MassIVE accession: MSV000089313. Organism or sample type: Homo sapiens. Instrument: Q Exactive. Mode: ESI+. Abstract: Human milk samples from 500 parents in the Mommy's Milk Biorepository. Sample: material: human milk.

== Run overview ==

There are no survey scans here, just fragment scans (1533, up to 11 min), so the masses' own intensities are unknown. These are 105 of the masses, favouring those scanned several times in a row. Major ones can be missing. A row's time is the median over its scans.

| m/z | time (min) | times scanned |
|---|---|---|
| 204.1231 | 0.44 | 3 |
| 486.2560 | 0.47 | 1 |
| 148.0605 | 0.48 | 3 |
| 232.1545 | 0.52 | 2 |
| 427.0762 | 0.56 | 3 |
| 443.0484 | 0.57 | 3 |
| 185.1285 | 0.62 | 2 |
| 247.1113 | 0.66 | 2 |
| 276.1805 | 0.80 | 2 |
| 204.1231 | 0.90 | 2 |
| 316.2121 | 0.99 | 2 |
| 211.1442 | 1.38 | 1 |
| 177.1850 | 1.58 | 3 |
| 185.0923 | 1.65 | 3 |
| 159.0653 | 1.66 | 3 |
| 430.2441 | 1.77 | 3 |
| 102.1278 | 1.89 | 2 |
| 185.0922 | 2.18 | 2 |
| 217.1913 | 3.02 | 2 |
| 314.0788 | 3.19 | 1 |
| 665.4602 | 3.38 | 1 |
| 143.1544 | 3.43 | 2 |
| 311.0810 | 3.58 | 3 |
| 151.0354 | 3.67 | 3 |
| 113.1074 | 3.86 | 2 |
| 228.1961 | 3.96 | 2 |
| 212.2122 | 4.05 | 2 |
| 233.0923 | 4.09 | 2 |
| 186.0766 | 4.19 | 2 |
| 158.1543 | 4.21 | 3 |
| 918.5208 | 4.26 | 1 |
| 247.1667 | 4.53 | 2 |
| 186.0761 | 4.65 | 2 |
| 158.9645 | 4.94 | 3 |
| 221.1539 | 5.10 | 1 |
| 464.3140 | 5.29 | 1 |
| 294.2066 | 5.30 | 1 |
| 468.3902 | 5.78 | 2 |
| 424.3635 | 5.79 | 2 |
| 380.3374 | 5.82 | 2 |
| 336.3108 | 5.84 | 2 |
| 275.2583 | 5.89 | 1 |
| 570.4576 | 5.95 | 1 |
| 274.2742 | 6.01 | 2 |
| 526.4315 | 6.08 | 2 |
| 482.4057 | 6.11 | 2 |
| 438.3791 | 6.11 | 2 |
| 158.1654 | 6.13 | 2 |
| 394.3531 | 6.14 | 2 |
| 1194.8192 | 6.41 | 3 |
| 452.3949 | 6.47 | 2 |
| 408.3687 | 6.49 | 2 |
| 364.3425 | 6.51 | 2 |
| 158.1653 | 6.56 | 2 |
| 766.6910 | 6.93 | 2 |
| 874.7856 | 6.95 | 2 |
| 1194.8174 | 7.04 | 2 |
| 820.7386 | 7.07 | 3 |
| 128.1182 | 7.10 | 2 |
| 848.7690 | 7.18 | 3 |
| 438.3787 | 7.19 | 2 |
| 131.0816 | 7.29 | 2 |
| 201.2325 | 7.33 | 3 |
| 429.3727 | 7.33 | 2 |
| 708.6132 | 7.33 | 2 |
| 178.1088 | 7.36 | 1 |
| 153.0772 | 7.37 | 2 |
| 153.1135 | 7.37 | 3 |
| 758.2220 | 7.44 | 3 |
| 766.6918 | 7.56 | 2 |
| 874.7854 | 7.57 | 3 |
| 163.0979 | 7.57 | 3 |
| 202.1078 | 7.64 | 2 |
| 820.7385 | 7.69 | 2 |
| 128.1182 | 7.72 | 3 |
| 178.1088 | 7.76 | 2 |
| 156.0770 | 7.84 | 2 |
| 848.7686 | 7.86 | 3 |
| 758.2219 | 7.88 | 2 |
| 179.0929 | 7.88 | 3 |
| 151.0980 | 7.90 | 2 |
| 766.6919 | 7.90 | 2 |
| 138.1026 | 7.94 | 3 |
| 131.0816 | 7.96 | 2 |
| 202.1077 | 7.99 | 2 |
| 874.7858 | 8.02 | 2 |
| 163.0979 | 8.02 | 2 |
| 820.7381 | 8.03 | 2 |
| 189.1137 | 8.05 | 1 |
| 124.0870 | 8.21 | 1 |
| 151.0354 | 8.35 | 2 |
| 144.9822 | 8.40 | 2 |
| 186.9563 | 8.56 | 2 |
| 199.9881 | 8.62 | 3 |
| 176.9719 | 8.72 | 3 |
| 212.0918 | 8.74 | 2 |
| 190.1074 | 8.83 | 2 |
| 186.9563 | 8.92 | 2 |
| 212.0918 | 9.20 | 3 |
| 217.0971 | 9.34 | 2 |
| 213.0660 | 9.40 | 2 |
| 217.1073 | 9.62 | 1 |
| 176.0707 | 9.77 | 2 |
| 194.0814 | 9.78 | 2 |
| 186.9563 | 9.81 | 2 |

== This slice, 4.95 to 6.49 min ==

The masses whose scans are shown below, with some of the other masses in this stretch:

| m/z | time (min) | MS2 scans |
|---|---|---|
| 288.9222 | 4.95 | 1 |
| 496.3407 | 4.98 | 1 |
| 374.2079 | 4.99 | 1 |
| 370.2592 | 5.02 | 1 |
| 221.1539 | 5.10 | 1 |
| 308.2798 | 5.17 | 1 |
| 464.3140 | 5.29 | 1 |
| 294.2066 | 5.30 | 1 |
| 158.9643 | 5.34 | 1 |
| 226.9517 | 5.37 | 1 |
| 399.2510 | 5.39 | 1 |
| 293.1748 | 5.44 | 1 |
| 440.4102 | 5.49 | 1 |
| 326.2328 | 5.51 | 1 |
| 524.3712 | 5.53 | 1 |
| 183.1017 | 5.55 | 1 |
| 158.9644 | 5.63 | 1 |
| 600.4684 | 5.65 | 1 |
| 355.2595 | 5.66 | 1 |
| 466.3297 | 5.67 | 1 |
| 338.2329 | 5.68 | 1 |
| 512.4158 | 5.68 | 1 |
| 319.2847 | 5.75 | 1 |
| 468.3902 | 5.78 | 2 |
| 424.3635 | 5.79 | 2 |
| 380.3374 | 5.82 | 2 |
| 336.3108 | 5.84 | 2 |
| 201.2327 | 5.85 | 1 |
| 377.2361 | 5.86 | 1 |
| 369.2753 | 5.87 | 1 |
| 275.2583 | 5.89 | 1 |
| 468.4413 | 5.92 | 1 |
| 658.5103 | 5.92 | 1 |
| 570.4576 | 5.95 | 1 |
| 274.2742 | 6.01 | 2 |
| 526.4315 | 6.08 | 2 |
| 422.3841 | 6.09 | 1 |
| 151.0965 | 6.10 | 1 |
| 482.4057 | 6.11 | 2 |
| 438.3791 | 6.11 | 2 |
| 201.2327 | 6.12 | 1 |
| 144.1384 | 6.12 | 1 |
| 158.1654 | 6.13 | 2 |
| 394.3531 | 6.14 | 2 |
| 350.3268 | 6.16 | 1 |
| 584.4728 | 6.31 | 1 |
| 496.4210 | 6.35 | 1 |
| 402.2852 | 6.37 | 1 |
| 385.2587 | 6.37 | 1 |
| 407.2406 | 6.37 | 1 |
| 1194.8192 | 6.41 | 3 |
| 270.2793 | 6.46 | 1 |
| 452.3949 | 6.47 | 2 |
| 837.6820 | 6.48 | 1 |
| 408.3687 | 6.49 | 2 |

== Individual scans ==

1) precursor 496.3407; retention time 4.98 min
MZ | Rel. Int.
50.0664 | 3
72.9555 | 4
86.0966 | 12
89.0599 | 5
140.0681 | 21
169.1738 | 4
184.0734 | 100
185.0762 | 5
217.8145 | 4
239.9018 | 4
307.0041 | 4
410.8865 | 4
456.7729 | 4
The ion is C24H51NO7P+. This scan alone may not settle the call. (p = 0.96).
Peaks: 184.0734: C5H15NO4P+ | 86.0966: C5H12N+

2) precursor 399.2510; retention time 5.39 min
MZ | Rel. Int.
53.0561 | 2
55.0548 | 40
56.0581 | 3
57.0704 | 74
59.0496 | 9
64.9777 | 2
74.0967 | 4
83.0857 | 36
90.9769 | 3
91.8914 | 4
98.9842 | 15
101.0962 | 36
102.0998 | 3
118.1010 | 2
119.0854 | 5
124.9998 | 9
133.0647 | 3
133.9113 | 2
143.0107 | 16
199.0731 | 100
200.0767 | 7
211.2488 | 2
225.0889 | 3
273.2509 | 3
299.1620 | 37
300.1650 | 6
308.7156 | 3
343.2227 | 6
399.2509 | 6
[M+H]+ of C18H39O7P: Tri(butoxyethyl)phosphate, CCCCOCCOP(=O)(OCCOCCCC)OCCOCCCC. (p = 0.96). Likely class: Organic phosphoric acids and derivatives.
Peaks: 399.2509: C18H40O7P+ precursor | 299.1620: C12H28O6P+ (*OP(=O)(OCCOCCCC)OCCOCCCC) | 199.0731: C6H16O5P+ | 143.0107: C2H8O5P+ | 124.9998: C2H6O4P+ | 119.0854: C9H11+ | 101.0962: C6H13O+ (*CCOCCCC) | 98.9842: H4O4P+ | 83.0857: C6H11+ | 59.0496: C3H7O+ | 57.0704: C4H9+ (*CCCC) | 55.0548: C4H7+
Possible structures for C18H39O7P [M+H]+ (probability): 0.96 Tri(butoxyethyl)phosphate, CCCCOCCOP(=O)(OCCOCCCC)OCCOCCCC | 0.04 none of these

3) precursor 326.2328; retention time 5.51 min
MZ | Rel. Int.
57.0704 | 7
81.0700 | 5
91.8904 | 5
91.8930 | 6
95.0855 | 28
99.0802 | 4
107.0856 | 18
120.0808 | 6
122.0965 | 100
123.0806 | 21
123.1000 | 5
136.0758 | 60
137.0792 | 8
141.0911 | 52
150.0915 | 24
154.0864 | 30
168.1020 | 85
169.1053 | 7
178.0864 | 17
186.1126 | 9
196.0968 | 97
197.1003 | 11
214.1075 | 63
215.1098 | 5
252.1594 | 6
Ion C18H32NO4+, likely [M+H]+ of C18H31NO4; structure open. (p = 0.97).
Peaks: 252.1594: C14H22NO3+ loss of C4H10O | 214.1075: C10H16NO4+ loss of C8H16 | 196.0968: C10H14NO3+ loss of C8H18O | 186.1126: C9H16NO3+ loss of C9H16O | 178.0864: C10H12NO2+ | 168.1020: C9H14NO2+ loss of C9H18O2 | 154.0864: C8H12NO2+ loss of C10H20O2 | 150.0915: C9H12NO+ loss of C9H20O3 | 141.0911: C8H13O2+ loss of C10H19NO2 | 136.0758: C8H10NO+ loss of C10H22O3 | 123.0806: C8H11O+ | 122.0965: C8H12N+ | 120.0808: C8H10N+ | 107.0856: C8H11+ | 95.0855: C7H11+ | 81.0700: C6H9+ | 57.0704: C4H9+

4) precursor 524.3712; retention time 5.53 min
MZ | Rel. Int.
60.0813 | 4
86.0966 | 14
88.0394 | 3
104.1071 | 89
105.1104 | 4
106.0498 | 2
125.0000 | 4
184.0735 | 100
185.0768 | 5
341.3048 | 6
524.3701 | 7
Level 3: LPC 18:0 | C26H54NO7P | [M+H]+.
Peaks: 524.3701: C26H55NO7P+ precursor | 341.3048: C21H41O3+ loss of C5H14NO4P | 184.0735: C5H15NO4P+ | 125.0000: C2H6O4P+ | 104.1071: C5H14NO+ | 86.0966: C5H12N+ | 60.0813: C3H10N+

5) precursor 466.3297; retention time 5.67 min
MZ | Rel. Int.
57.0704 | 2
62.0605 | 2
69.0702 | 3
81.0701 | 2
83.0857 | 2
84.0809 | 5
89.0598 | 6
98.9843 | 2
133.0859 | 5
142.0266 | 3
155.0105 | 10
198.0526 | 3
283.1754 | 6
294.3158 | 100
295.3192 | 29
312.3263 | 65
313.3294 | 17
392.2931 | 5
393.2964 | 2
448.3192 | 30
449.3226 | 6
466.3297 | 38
Ion C23H49NO6P+, likely [M+H]+ of C23H48NO6P; structure open. (p = 0.98). Likely class: Glycerophospholipids.
Peaks: 466.3297: C23H49NO6P+ precursor | 448.3192: C23H47NO5P+ loss of H2O | 392.2931: C20H43NO4P+ loss of C3H6O2 | 312.3263: C20H42NO+ loss of C3H7O5P | 294.3158: C20H40N+ loss of C3H9O6P | 155.0105: C3H8O5P+ | 84.0809: C5H10N+

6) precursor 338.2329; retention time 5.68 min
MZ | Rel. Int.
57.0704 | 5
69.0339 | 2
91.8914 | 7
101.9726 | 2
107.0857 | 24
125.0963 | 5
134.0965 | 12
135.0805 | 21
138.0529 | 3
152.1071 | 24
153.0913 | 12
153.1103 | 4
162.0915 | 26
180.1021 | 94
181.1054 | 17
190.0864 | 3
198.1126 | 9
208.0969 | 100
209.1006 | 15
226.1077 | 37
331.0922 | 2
Ion C19H32NO4+, likely [M+H]+ of C19H31NO4; structure open. (p = 0.90).
Peaks: 226.1077: C11H16NO4+ loss of C8H16 | 208.0969: C11H14NO3+ loss of C8H18O | 198.1126: C10H16NO3+ loss of C9H16O | 180.1021: C10H14NO2+ loss of C9H18O2 | 162.0915: C10H12NO+ loss of C9H20O3 | 153.0913: C9H13O2+ loss of C10H19NO2 | 152.1071: C9H14NO+ loss of C10H18O3 | 135.0805: C9H11O+ | 134.0965: C9H12N+ | 125.0963: C8H13O+ | 107.0857: C8H11+ | 57.0704: C4H9+

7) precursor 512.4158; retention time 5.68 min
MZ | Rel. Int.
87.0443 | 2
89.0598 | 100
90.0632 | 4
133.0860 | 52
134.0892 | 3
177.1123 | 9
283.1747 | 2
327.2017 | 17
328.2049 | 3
Ion C26H58NO8+, likely [M+NH4]+ of C26H54O8; structure open. (p = 0.96).
Peaks: 327.2017: C14H31O8+ loss of C12H27N | 177.1123: C8H17O4+ | 133.0860: C6H13O3+ | 89.0598: C4H9O2+

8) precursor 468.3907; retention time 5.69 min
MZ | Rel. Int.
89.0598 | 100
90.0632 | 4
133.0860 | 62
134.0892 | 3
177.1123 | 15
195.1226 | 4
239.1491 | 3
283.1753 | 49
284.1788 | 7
Ion C24H54NO7+, likely [M+NH4]+ of C24H50O7; structure open. (p = 0.90).
Peaks: 283.1753: C12H27O7+ loss of C12H27N
Possible structures for C24H50O7 [M+NH4]+ (probability): 0.15 Hexaethylene glycol monododecyl ether, CCCCCCCCCCCCOCCOCCOCCOCCOCCOCCO | 0.05 CCCCCCCCCCC(C)OCCOCCOCCOCCOCCOCCO (in silico) | 0.04 CCCCCCCC(CCCC)OCCOCCOCCOCCOCCOCCO | 0.76 none of these

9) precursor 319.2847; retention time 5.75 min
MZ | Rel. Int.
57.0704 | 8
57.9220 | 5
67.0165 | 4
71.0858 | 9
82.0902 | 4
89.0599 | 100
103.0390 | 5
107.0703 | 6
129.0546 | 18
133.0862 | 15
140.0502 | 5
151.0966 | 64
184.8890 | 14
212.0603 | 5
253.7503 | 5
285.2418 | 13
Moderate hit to Triethylene Glycol Monododecyl Ether, OCCOCCOCCOCCCCCCCCCCCC; C18H38O4 as [M+H]+. The formula is firmer than the structure. The spectrum does not place double bonds or branches.
Peaks: 151.0966: C6H15O4+ loss of C12H24 | 107.0703: C4H11O3+ | 71.0858: C5H11+ | 57.0704: C4H9+

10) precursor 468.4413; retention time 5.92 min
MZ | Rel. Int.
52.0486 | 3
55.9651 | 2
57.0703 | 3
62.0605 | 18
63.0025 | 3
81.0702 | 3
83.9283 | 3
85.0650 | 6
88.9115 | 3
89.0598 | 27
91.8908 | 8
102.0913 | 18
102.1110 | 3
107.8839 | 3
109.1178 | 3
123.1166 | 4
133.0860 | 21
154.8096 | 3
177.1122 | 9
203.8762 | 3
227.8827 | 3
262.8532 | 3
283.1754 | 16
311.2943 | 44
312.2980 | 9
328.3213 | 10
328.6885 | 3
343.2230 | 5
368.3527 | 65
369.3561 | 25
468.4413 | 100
The ion is C29H58NO3+. (p = 0.95).
Peaks: 468.4413: C29H58NO3+ precursor | 368.3527: C23H46NO2+ loss of C6H12O | 328.3213: C20H42NO2+ loss of C9H16O | 311.2943: C20H39O2+ loss of C9H19NO | 123.1166: C9H15+ | 102.0913: C5H12NO+ | 85.0650: C5H9O+ | 81.0702: C6H9+ | 62.0605: C2H8NO+ | 57.0703: C4H9+
Possible structures for C29H57NO3 [M+H]+ (probability): 0.21 CCCCCCCCCCCCCCCCCC(=O)OCCN1C(C)(C)CC(O)CC1(C)C | 0.79 none of these

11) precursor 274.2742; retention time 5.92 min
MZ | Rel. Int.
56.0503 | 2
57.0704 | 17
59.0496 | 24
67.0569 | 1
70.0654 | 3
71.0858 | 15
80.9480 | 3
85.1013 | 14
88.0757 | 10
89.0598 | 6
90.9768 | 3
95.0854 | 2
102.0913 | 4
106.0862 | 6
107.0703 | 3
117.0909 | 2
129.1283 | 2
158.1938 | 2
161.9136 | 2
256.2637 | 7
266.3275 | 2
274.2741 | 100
The ion is C16H36NO2+. (p = 1.00).
Peaks: 274.2741: C16H36NO2+ precursor | 256.2637: C16H34NO+ loss of H2O | 129.1283: C8H17O+ loss of C8H19NO | 117.0909: C6H13O2+ loss of C10H23N | 106.0862: C4H12NO2+ loss of C12H24 | 102.0913: C5H12NO+ loss of C11H24O | 95.0854: C7H11+ | 88.0757: C4H10NO+ loss of C12H26O | 85.1013: C6H13+ loss of C10H23NO2 | 71.0858: C5H11+ | 70.0654: C4H8N+ | 59.0496: C3H7O+ | 57.0704: C4H9+ | 56.0503: C3H6N+

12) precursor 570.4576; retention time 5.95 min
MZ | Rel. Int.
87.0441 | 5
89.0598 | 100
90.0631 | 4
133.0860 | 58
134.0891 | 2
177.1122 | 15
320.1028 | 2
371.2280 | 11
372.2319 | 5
Ion C29H64NO9+, likely [M+NH4]+ of C29H60O9; structure open. (p = 0.96).
Peaks: 371.2280: C16H35O9+ loss of C13H29N | 177.1122: C8H17O4+ | 133.0860: C6H13O3+ | 89.0598: C4H9O2+ | 87.0441: C4H7O2+
Possible structures for C29H60O9 [M+NH4]+ (probability): 0.26 CCCCCCCCCCCC(C)OCCOCCOCCOCCOCCOCCOCCOCCO | 0.14 CCCCCCCCCCCCCOCCOCCOCCOCCOCCOCCOCCOCCO | 0.04 CCCCCCCCCCC(CC)OCCOCCOCCOCCOCCOCCOCCOCCO (in silico) | 0.03 CCCCCCC(CCCCCC)OCCOCCOCCOCCOCCOCCOCCOCCO (in silico) | 0.53 none of these

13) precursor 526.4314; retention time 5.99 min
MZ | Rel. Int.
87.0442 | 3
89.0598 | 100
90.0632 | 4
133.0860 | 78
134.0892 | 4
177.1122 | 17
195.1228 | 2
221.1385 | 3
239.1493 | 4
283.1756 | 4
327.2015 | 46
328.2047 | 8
Ion C27H60NO8+, likely [M+NH4]+ of C27H56O8; structure open. (p = 0.99).
Peaks: 327.2015: C14H31O8+ loss of C13H29N
Possible structures for C27H56O8 [M+NH4]+ (probability): 0.19 CCCCCCCCCCCCCOCCOCCOCCOCCOCCOCCOCCO | 0.10 CCCCCCCCCCCC(C)OCCOCCOCCOCCOCCOCCOCCO (in silico) | 0.71 none of these

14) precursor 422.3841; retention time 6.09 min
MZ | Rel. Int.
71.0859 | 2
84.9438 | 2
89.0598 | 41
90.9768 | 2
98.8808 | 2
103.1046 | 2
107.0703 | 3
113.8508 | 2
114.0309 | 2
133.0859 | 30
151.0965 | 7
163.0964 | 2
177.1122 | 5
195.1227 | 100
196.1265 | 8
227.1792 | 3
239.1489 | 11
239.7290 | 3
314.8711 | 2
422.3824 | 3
Ion C23H52NO5+, likely [M+NH4]+ of C23H48O5; structure open. (p = 0.92).
Peaks: 422.3824: C23H52NO5+ precursor | 195.1227: C8H19O5+ | 151.0965: C6H15O4+
Possible structures for C23H48O5 [M+NH4]+ (probability): 0.48 2-[2-[2-(2-pentadecoxyethoxy)ethoxy]ethoxy]ethanol, CCCCCCCCCCCCCCCOCCOCCOCCOCCO | 0.52 none of these

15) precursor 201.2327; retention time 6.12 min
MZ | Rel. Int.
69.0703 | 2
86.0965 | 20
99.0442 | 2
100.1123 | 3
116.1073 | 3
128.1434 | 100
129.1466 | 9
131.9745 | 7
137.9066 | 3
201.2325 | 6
Ion C12H29N2+, likely [M+H]+ of C12H28N2; structure open. (p = 0.96).
Peaks: 201.2325: C12H29N2+ precursor | 128.1434: C8H18N+ loss of C4H11N | 86.0965: C5H12N+ loss of C7H17N
Possible structures for C12H28N2 [M+H]+ (probability): 0.14 N,N,N',N'-tetraethylbutane-1,4-diamine, CCN(CC)CCCCN(CC)CC | 0.05 N,N'-dimethyl-N,N'-di(propan-2-yl)butane-1,4-diamine, CC(C)N(C)CCCCN(C)C(C)C | 0.81 none of these

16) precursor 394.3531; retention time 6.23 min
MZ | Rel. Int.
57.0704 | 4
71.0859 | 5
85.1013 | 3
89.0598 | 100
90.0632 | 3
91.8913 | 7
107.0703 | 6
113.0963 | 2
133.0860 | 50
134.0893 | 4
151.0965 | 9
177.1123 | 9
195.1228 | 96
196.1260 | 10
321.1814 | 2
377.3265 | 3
Ion C21H48NO5+, likely [M+NH4]+ of C21H44O5; structure open. (p = 0.98). Likely class: Organooxygen compounds.
Peaks: 195.1228: C8H19O5+ loss of C13H29N | 151.0965: C6H15O4+ | 107.0703: C4H11O3+ | 71.0859: C5H11+ | 57.0704: C4H9+
Possible structures for C21H44O5 [M+NH4]+ (probability): 0.13 2-[2-[2-(2-tridecoxyethoxy)ethoxy]ethoxy]ethanol, CCCCCCCCCCCCCOCCOCCOCCOCCO | 0.06 2-[2-[2-(2-tridecan-7-yloxyethoxy)ethoxy]ethoxy]ethanol, CCCCCCC(CCCCCC)OCCOCCOCCOCCO | 0.04 CCCCCCCCCCCC(C)OCCOCCOCCOCCO (in silico) | 0.77 none of these

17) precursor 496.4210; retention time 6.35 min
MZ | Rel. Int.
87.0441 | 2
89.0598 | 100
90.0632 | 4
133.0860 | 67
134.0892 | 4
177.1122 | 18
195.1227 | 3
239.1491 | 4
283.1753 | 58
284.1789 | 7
Ion C26H58NO7+, likely [M+NH4]+ of C26H54O7; structure open. (p = 0.92).
Peaks: 283.1753: C12H27O7+

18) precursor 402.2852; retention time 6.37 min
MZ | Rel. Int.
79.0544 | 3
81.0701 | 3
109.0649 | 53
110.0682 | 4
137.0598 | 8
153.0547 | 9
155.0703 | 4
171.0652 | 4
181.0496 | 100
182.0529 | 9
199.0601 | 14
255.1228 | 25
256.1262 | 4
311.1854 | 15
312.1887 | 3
Ion C21H40NO6+, likely [M+NH4]+ of C21H36O6; structure open. (p = 0.98).
Peaks: 199.0601: C9H11O5+ | 181.0496: C9H9O4+ | 153.0547: C8H9O3+ | 137.0598: C8H9O2+ | 109.0649: C7H9O+
Possible structures for C21H36O6 [M+NH4]+ (probability): 0.22 tributyl cyclohexane-1,2,4-tricarboxylate, CCCCOC(=O)C1CCC(C(=O)OCCCC)C(C(=O)OCCCC)C1 | 0.13 tributyl cyclohexane-1,2,3-tricarboxylate, CCCCOC(=O)C1CCCC(C(=O)OCCCC)C1C(=O)OCCCC | 0.11 tributyl cyclohexane-1,3,5-tricarboxylate, CCCCOC(=O)C1CC(C(=O)OCCCC)CC(C(=O)OCCCC)C1 | 0.09 tris(2-methylpropyl) cyclohexane-1,2,3-tricarboxylate, CC(C)COC(=O)C1CCCC(C(=O)OCC(C)C)C1C(=O)OCC(C)C | 0.07 tris(2-methylpropyl) cyclohexane-1,3,5-tricarboxylate, CC(C)COC(=O)C1CC(C(=O)OCC(C)C)CC(C(=O)OCC(C)C)C1 | 0.38 none of these

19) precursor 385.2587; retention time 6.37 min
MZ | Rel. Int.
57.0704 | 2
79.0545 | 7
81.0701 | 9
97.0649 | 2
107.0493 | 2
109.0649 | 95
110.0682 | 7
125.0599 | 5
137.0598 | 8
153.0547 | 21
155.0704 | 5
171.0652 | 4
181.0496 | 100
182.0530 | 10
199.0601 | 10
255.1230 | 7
Elutes with scan 18, and together they fit one molecule, C21H36O6, as [M+NH4]+ there and [M+H]+ here. That would make the ion C21H37O6+.
Peaks: 255.1230: C13H19O5+ loss of C8H18O | 199.0601: C9H11O5+ loss of C12H26O | 181.0496: C9H9O4+ | 171.0652: C8H11O4+ | 155.0704: C8H11O3+ | 153.0547: C8H9O3+ | 137.0598: C8H9O2+ | 125.0599: C7H9O2+ | 109.0649: C7H9O+ | 81.0701: C6H9+ | 79.0545: C6H7+
Possible structures for C21H36O6 [M+H]+ (probability): 0.22 tributyl cyclohexane-1,2,3-tricarboxylate, CCCCOC(=O)C1CCCC(C(=O)OCCCC)C1C(=O)OCCCC | 0.15 tributyl cyclohexane-1,2,4-tricarboxylate, CCCCOC(=O)C1CCC(C(=O)OCCCC)C(C(=O)OCCCC)C1 | 0.09 tris(2-methylpropyl) cyclohexane-1,2,3-tricarboxylate, CC(C)COC(=O)C1CCCC(C(=O)OCC(C)C)C1C(=O)OCC(C)C | 0.06 tributyl cyclohexane-1,3,5-tricarboxylate, CCCCOC(=O)C1CC(C(=O)OCCCC)CC(C(=O)OCCCC)C1 | 0.06 tris(2-methylpropyl) cyclohexane-1,2,4-tricarboxylate, CC(C)COC(=O)C1CCC(C(=O)OCC(C)C)C(C(=O)OCC(C)C)C1 | 0.42 none of these

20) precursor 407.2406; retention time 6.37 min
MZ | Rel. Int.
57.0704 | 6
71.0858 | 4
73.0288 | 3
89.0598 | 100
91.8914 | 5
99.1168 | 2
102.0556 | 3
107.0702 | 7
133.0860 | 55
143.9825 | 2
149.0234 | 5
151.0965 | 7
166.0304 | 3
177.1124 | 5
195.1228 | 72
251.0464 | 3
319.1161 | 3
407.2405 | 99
Appears at about the same time as scan 18, and the two masses fit one molecule, C21H36O6, as [M+NH4]+ there and [M+Na]+ here. So this ion is probably C21H36NaO6+.
Peaks: 407.2405: C21H36NaO6+ precursor | 195.1228: C8H19O5+ | 151.0965: C6H15O4+ | 149.0234: C8H5O3+ | 107.0702: C4H11O3+ | 57.0704: C4H9+

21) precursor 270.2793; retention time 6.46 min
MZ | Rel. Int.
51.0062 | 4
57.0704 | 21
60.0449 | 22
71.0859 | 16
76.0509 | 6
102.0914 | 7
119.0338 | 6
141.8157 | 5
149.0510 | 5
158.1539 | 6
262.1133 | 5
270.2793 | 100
Ion C17H36NO+, likely [M+H]+ of C17H35NO; structure open. (p = 0.93).
Peaks: 270.2793: C17H36NO+ precursor | 158.1539: C9H20NO+ loss of C8H16 | 102.0914: C5H12NO+ loss of C12H24 | 71.0859: C5H11+ loss of C12H25NO | 60.0449: C2H6NO+ | 57.0704: C4H9+
Possible structures for C17H35NO [M+H]+ (probability): 0.08 N-pentadecylacetamide, CCCCCCCCCCCCCCCNC(C)=O | 0.04 Capsi-amide, CC(=O)NCCCCCCCCCCCCC(C)C | 0.88 none of these

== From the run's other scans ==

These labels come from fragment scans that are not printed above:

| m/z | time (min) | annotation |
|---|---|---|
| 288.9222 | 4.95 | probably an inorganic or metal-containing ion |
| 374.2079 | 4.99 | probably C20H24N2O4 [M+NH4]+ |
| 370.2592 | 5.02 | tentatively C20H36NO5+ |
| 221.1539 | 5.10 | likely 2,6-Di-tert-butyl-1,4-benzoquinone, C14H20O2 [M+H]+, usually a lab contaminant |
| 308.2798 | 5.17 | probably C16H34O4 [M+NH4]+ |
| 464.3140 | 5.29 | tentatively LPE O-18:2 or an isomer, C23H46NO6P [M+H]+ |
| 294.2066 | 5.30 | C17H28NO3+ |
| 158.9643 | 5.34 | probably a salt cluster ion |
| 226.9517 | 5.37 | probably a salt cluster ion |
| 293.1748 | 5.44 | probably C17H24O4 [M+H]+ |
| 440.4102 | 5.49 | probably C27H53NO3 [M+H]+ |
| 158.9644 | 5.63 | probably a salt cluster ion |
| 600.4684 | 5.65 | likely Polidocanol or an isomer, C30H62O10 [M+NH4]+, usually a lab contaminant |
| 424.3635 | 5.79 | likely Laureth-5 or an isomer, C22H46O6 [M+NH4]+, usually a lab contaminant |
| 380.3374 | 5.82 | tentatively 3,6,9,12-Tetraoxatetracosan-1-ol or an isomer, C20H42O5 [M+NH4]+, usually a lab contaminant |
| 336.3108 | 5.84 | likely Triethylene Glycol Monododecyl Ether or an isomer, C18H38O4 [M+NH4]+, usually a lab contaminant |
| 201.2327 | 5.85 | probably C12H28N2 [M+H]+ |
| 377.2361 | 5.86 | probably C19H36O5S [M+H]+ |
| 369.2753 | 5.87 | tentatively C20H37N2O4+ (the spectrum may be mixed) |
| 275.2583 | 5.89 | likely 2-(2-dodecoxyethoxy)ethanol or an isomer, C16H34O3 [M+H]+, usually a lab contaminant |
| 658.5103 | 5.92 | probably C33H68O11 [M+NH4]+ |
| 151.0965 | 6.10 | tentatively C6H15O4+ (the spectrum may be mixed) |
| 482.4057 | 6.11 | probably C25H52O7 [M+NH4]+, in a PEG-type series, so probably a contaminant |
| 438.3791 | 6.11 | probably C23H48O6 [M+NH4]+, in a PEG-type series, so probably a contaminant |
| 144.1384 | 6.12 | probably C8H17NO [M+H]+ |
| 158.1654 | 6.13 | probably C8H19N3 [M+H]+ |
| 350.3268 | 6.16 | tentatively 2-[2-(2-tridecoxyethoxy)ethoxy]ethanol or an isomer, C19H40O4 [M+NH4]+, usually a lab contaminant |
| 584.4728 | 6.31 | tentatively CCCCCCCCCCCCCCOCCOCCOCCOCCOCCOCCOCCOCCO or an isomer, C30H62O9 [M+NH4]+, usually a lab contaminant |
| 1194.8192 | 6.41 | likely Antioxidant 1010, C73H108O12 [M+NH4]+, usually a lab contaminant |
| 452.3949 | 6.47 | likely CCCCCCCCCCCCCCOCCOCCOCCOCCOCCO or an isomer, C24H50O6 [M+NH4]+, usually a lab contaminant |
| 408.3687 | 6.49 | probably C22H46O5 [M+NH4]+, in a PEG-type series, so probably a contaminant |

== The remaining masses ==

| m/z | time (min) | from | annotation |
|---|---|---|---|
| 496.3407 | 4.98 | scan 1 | probably C24H51NO7P+ |
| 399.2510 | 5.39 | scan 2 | Tri(butoxyethyl)phosphate, C18H39O7P [M+H]+, usually a lab contaminant |
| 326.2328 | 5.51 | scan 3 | probably C18H31NO4 [M+H]+ |
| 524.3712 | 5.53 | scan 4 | LPC 18:0, C26H54NO7P [M+H]+ |
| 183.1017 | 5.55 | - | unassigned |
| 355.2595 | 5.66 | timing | probably [M+NH4]+ of the molecule that gives 338.2329 (C19H31NO4) |
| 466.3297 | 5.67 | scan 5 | probably C23H48NO6P [M+H]+ |
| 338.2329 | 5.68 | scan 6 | probably C19H31NO4 [M+H]+ |
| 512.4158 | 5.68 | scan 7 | probably C26H54O8 [M+NH4]+, in a PEG-type series, so probably a contaminant |
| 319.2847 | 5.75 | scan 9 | tentatively Triethylene Glycol Monododecyl Ether or an isomer, C18H38O4 [M+H]+, usually a lab contaminant |
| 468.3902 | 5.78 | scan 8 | probably C24H50O7 [M+NH4]+, in a PEG-type series, so probably a contaminant |
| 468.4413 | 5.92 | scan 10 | C29H58NO3+ |
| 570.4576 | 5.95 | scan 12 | probably C29H60O9 [M+NH4]+, in a PEG-type series, so probably a contaminant |
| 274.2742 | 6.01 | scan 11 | C16H36NO2+ |
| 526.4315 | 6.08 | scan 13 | probably C27H56O8 [M+NH4]+, in a PEG-type series, so probably a contaminant |
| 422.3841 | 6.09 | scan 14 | probably C23H48O5 [M+NH4]+ |
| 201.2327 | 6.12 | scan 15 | probably C12H28N2 [M+H]+ |
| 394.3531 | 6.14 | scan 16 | probably C21H44O5 [M+NH4]+, in a PEG-type series, so probably a contaminant |
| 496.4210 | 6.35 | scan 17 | probably C26H54O7 [M+NH4]+, in a PEG-type series, so probably a contaminant |
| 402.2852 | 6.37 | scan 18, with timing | probably [M+NH4]+ of the molecule that gives 385.2587 (C21H36O6) |
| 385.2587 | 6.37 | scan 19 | probably C21H36O6 [M+H]+ |
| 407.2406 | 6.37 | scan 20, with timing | probably [M+Na]+ of the molecule that gives 385.2587 (C21H36O6) |
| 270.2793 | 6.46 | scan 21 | probably C17H35NO [M+H]+ |
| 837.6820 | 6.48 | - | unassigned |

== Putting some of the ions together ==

- At 5.68 min, 2 masses probably come from one molecule, C19H31NO4: 338.2329 [M+H]+ and 355.2595 [M+NH4]+.
- At 6.37 min, 3 masses probably come from one molecule, C21H36O6: 385.2587 [M+H]+, 407.2406 [M+Na]+ and 402.2852 [M+NH4]+.